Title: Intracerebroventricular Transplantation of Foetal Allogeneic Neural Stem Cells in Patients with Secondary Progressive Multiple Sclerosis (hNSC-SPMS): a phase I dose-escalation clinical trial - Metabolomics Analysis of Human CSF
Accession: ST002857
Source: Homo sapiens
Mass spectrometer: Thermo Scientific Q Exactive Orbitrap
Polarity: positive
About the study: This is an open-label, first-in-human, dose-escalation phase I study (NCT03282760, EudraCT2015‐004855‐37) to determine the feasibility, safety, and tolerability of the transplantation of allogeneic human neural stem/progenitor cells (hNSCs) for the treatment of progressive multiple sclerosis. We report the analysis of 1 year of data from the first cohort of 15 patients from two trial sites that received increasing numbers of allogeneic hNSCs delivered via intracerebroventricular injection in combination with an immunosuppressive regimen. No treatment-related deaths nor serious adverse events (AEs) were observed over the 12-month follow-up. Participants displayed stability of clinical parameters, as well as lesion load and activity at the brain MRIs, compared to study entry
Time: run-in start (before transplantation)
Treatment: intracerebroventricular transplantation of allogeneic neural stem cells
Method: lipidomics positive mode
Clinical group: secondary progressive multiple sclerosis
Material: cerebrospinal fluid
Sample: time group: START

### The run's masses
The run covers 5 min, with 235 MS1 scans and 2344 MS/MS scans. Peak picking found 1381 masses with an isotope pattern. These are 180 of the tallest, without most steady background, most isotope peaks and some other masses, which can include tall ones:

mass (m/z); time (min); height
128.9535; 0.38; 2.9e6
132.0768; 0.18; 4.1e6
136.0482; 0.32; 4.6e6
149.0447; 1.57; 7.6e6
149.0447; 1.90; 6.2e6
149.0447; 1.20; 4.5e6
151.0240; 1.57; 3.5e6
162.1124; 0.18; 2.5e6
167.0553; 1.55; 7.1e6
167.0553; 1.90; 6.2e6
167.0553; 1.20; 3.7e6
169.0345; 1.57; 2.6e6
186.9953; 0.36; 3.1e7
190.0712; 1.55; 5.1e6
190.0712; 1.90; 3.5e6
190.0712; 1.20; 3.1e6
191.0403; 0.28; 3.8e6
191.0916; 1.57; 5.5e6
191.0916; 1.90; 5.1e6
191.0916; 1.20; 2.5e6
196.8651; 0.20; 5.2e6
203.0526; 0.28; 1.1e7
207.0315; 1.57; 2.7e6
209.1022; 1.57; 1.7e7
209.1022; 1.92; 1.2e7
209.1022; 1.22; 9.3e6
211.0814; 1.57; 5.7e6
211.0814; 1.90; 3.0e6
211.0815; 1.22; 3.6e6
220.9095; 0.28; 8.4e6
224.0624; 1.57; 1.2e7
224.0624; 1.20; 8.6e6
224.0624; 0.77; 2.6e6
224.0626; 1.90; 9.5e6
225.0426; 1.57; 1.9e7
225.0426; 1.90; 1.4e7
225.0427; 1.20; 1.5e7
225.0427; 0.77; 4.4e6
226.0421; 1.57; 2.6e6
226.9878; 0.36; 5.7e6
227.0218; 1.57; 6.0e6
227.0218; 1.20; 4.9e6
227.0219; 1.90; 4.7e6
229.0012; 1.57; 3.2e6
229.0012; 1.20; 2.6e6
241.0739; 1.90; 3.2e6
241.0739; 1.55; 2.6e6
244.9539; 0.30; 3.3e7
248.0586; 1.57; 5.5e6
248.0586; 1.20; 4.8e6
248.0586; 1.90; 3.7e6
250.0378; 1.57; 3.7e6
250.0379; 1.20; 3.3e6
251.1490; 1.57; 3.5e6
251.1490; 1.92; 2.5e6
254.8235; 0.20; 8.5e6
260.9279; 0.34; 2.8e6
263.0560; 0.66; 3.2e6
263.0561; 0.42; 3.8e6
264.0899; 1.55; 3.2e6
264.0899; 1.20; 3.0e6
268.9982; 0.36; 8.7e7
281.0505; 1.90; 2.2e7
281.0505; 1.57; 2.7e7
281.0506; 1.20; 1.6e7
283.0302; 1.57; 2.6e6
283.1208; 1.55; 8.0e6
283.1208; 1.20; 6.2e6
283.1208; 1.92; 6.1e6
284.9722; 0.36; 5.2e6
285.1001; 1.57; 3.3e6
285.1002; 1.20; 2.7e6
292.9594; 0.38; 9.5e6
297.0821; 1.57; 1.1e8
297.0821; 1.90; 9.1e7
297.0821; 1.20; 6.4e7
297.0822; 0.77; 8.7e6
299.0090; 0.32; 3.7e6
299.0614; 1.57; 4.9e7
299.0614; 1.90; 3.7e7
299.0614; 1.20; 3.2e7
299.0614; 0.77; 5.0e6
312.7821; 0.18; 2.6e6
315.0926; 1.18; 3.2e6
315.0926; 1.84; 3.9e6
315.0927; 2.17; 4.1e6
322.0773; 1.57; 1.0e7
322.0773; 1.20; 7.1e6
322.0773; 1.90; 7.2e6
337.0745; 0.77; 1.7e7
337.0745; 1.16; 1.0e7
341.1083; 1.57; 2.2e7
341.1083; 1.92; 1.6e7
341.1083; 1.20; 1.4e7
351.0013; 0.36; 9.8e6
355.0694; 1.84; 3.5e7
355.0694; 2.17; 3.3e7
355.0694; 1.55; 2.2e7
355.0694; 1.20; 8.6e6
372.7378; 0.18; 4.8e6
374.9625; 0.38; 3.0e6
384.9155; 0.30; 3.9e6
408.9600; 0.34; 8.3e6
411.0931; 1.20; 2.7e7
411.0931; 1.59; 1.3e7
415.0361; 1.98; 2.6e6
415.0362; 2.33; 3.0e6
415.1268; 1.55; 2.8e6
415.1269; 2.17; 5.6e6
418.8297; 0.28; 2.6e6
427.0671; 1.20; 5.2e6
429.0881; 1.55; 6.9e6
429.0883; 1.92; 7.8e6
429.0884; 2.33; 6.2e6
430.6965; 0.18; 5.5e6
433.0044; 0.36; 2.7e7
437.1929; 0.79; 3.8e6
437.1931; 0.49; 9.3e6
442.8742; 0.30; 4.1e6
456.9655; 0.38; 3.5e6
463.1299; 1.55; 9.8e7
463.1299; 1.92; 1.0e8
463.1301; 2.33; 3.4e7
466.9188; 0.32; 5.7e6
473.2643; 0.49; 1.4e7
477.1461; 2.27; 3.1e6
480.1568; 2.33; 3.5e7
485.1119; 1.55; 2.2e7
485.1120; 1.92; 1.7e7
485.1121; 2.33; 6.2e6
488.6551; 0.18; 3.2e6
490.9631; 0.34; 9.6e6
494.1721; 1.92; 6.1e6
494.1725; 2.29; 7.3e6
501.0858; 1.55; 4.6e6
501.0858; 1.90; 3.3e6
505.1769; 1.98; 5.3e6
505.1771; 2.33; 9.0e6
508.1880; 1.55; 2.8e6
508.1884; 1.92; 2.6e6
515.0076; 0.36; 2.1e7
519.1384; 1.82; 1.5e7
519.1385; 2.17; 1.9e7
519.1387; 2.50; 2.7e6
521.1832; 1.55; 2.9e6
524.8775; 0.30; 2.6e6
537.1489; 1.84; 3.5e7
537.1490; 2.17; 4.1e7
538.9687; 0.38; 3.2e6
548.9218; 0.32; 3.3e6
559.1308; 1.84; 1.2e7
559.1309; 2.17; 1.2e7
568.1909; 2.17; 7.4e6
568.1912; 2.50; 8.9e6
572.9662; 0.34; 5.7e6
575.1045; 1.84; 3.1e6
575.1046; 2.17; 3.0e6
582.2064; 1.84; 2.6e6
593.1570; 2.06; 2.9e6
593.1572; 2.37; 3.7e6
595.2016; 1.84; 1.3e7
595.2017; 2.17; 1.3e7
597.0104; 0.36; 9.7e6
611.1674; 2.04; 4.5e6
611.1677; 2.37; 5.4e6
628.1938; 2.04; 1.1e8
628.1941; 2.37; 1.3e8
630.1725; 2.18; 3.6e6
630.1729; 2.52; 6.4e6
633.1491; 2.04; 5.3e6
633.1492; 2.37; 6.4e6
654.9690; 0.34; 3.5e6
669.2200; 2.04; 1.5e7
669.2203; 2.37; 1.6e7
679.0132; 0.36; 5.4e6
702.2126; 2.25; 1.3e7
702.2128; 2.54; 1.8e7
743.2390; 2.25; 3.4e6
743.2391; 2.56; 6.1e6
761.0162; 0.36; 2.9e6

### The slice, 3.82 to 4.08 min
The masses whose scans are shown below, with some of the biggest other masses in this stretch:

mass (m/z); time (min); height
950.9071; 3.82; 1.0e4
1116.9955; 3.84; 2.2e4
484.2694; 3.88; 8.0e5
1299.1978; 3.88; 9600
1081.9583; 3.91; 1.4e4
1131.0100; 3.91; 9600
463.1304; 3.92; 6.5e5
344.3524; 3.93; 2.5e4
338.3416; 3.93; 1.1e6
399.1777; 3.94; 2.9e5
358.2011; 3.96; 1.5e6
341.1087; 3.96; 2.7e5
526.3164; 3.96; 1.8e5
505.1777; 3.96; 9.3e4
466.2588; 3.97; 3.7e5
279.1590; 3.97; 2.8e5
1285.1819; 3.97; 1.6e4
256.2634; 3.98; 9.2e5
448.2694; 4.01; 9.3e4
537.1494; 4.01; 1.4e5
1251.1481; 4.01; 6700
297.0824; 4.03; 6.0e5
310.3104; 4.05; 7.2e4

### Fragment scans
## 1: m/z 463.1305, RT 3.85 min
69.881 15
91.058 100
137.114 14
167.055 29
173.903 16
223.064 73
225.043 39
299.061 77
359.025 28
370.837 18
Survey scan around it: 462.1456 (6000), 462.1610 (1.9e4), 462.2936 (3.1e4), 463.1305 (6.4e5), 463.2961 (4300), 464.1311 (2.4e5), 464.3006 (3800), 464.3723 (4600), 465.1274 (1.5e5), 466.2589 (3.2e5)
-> Likely siloxane background ion. (p = 0.90)

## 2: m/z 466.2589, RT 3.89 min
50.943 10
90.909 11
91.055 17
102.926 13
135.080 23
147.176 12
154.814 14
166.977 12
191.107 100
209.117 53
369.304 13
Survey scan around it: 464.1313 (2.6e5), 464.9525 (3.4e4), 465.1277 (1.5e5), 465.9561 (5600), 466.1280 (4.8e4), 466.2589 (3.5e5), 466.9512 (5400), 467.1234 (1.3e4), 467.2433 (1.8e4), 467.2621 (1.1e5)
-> C28H36NO5+; most likely C28H32O5 as [M+NH4]+. No structure assigned. (p = 0.89). Class: Benzene and substituted derivatives.
Peaks:
  209.117 = C12H17O3+
  191.107 = C12H15O2+
  135.080 = C9H11O+
  91.055 = C7H7+
Ranked candidates for C28H32O5 [M+NH4]+:
  CC(C)(c1ccc(OCC(O)COCc2ccccc2)cc1)c1ccc(OCC2CO2)cc1 (in silico), p=0.19
  not listed, p=0.81

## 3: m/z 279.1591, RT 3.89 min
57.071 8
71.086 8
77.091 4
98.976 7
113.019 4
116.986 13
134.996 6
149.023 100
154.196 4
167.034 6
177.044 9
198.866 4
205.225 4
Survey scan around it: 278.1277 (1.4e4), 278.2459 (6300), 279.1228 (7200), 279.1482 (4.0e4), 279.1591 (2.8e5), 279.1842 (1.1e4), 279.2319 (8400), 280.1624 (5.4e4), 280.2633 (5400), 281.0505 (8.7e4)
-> Tentatively MEHP, CCCCC(CC)COC(=O)c1ccccc1C(=O)O (C16H22O4, [M+H]+). (p = 0.55).
Peaks:
  167.034 = C8H7O4+
  149.023 = C8H5O3+
  71.086 = C5H11+
  57.071 = C4H9+
Ranked candidates for C16H22O4 [M+H]+:
  MEHP, CCCCC(CC)COC(=O)c1ccccc1C(=O)O, p=0.55
  Dibutyl phthalate, CCCCOC(=O)c1ccccc1C(=O)OCCCC, p=0.08
  Octyl hydrogen phthalate, CCCCCCCCOC(=O)c1ccccc1C(=O)O, p=0.06
  Diisobutyl phthalate, CC(C)COC(=O)c1ccccc1C(=O)OCC(C)C, p=0.04
  not listed, p=0.27

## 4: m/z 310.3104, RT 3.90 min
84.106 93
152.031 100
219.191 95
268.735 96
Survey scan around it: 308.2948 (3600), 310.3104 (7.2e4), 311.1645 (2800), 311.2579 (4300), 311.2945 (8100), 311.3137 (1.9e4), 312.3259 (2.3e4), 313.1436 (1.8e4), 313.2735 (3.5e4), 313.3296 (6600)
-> Tentative composition C20H40NO+. This scan alone may not settle the call. Some main peaks are unassigned, so the spectrum may be mixed.

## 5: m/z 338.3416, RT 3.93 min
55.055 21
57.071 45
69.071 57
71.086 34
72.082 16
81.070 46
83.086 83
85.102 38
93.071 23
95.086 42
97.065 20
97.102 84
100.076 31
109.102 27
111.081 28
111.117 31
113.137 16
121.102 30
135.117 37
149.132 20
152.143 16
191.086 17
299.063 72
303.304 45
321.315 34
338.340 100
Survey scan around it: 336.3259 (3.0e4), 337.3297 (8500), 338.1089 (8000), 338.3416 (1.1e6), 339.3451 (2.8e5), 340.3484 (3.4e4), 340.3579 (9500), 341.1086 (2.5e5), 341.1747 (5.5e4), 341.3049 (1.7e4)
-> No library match. Formula: undetermined. Losses from the precursor: NH3 to 321.315, H2O + NH3 to 303.304.

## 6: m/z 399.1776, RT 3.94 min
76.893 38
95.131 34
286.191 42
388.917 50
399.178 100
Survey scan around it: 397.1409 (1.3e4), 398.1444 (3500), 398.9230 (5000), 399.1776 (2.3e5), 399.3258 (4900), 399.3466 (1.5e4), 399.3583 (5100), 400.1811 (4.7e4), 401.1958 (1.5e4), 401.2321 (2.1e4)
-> Ion formula C21H28NaO6+; adduct and structure open. Another ion of the same compound would help confirm this.

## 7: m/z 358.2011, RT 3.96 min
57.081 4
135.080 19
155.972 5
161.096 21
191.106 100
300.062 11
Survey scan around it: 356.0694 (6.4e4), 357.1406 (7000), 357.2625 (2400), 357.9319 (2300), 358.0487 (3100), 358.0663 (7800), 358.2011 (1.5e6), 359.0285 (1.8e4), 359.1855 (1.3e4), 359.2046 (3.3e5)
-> [M+NH4]+ of C21H24O4, probably Bisphenol A diglycidyl ether, CC(C)(c1ccc(OCC2CO2)cc1)c1ccc(OCC2CO2)cc1. (p = 0.89). Class: Benzene and substituted derivatives.
Peaks:
  191.106 = C12H15O2+
  161.096 = C11H13O+
  135.080 = C9H11O+
Ranked candidates for C21H24O4 [M+NH4]+:
  Bisphenol A diglycidyl ether, CC(C)(c1ccc(OCC2CO2)cc1)c1ccc(OCC2CO2)cc1, p=0.89
  not listed, p=0.11

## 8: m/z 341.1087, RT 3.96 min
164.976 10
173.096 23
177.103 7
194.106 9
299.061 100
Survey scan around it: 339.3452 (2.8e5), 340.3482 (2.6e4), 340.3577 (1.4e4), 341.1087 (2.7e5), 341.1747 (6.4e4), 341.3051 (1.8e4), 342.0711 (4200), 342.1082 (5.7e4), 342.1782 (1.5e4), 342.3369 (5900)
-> Likely siloxane background ion. (p = 0.95)

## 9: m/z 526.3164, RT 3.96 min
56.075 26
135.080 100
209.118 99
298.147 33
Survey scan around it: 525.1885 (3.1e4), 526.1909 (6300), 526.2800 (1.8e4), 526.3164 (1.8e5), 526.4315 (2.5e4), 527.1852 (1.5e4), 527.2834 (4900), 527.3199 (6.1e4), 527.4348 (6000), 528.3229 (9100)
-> C31H44NO6+; most likely C31H40O6 as [M+NH4]+. No structure assigned. (p = 0.87). Class: Benzene and substituted derivatives. This scan alone may not settle the call.
Peaks:
  209.118 = C12H17O3+
  135.080 = C9H11O+
Ranked candidates for C31H40O6 [M+NH4]+:
  CC(C)OCC(O)COc1ccc(C(C)(C)c2ccc(OCC(O)COCc3ccccc3)cc2)cc1 (in silico), p=0.17
  not listed, p=0.83

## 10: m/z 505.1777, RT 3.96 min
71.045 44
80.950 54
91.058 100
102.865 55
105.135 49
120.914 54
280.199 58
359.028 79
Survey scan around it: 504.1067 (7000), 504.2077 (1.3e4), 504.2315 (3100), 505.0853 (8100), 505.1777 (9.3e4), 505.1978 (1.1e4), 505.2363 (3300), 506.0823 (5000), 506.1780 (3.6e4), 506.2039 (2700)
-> Likely siloxane background ion. This scan alone may not settle the call. (p = 0.93)

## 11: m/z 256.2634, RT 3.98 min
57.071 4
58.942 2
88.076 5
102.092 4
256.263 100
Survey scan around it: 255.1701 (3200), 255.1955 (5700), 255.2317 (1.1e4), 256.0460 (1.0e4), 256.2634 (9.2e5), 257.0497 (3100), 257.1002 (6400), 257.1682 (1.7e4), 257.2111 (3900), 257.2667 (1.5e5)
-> Tentatively 4-Dodecylmorpholine, CCCCCCCCCCCCN1CCOCC1 or a related isomer (C16H33NO, [M+H]+). (p = 0.67).
Peaks:
  256.263 = C16H34NO+ precursor
  102.092 = C5H12NO+
  88.076 = C4H10NO+
  57.071 = C4H9+
Ranked candidates for C16H33NO [M+H]+:
  4-Dodecylmorpholine, CCCCCCCCCCCCN1CCOCC1, p=0.42
  Palmitamide, CCCCCCCCCCCCCCCC(N)=O, p=0.15
  4-(9,9-dimethyldecyl)morpholine, CC(C)(C)CCCCCCCCN1CCOCC1, p=0.04
  not listed, p=0.39

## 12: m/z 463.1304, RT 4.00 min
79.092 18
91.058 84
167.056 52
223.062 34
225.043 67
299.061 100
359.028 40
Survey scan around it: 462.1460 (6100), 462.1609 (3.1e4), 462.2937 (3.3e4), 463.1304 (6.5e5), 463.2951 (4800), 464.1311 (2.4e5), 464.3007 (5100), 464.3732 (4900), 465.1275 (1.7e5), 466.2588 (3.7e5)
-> Likely siloxane background ion. (p = 0.90)

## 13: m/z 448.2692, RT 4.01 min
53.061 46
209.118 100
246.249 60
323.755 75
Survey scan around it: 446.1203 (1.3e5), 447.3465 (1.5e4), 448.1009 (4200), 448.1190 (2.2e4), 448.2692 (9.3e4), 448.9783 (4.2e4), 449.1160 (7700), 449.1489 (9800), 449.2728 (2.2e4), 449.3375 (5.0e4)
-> Tentative composition C25H38NO6+.

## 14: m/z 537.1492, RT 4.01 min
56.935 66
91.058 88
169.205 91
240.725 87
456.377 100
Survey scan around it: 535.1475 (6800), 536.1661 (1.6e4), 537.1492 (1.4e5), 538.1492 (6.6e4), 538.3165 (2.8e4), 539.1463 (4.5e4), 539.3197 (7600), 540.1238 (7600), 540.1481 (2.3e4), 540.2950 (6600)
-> Likely siloxane background ion. This scan alone may not settle the call. (p = 0.93)

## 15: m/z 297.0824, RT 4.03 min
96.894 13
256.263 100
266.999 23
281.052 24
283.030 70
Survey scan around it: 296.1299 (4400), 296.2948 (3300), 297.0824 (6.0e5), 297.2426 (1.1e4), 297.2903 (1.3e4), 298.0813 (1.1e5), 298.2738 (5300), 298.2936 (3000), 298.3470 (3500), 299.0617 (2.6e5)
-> Likely metal adduct ion. (p = 0.76)

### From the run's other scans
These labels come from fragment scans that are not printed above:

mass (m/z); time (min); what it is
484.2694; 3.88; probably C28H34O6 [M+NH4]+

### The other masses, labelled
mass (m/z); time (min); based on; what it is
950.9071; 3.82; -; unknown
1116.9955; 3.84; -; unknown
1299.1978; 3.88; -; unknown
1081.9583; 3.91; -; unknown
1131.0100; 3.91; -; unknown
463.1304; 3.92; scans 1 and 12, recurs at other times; probably a siloxane background ion (perhaps background, or a peak's tail)
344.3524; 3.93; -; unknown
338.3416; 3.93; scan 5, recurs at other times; unknown (perhaps background, or a peak's tail)
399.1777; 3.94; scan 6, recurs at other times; probably C21H28NaO6+ (perhaps background, or a peak's tail)
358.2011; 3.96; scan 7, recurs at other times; likely Bisphenol A diglycidyl ether, C21H24O4 [M+NH4]+, usually a lab contaminant (perhaps background, or a peak's tail)
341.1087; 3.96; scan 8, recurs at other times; probably a siloxane background ion (perhaps background, or a peak's tail)
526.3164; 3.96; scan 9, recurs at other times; probably C31H40O6 [M+NH4]+ (perhaps background, or a peak's tail)
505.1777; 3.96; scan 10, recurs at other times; probably a siloxane background ion (perhaps background, or a peak's tail)
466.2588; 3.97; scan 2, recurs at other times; probably C28H32O5 [M+NH4]+ (perhaps background, or a peak's tail)
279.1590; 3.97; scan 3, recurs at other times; tentatively MEHP, C16H22O4 [M+H]+, usually a lab contaminant (perhaps background, or a peak's tail)
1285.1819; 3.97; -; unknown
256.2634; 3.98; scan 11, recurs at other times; tentatively 4-Dodecylmorpholine or an isomer, C16H33NO [M+H]+, usually a lab contaminant (perhaps background, or a peak's tail)
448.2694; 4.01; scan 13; tentatively C25H38NO6+
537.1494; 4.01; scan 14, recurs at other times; probably a siloxane background ion (perhaps background, or a peak's tail)
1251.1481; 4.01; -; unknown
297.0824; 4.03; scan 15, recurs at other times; probably a metal adduct ion (perhaps background, or a peak's tail)
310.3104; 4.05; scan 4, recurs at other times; tentatively C20H40NO+ (the spectrum may be mixed) (perhaps background, or a peak's tail)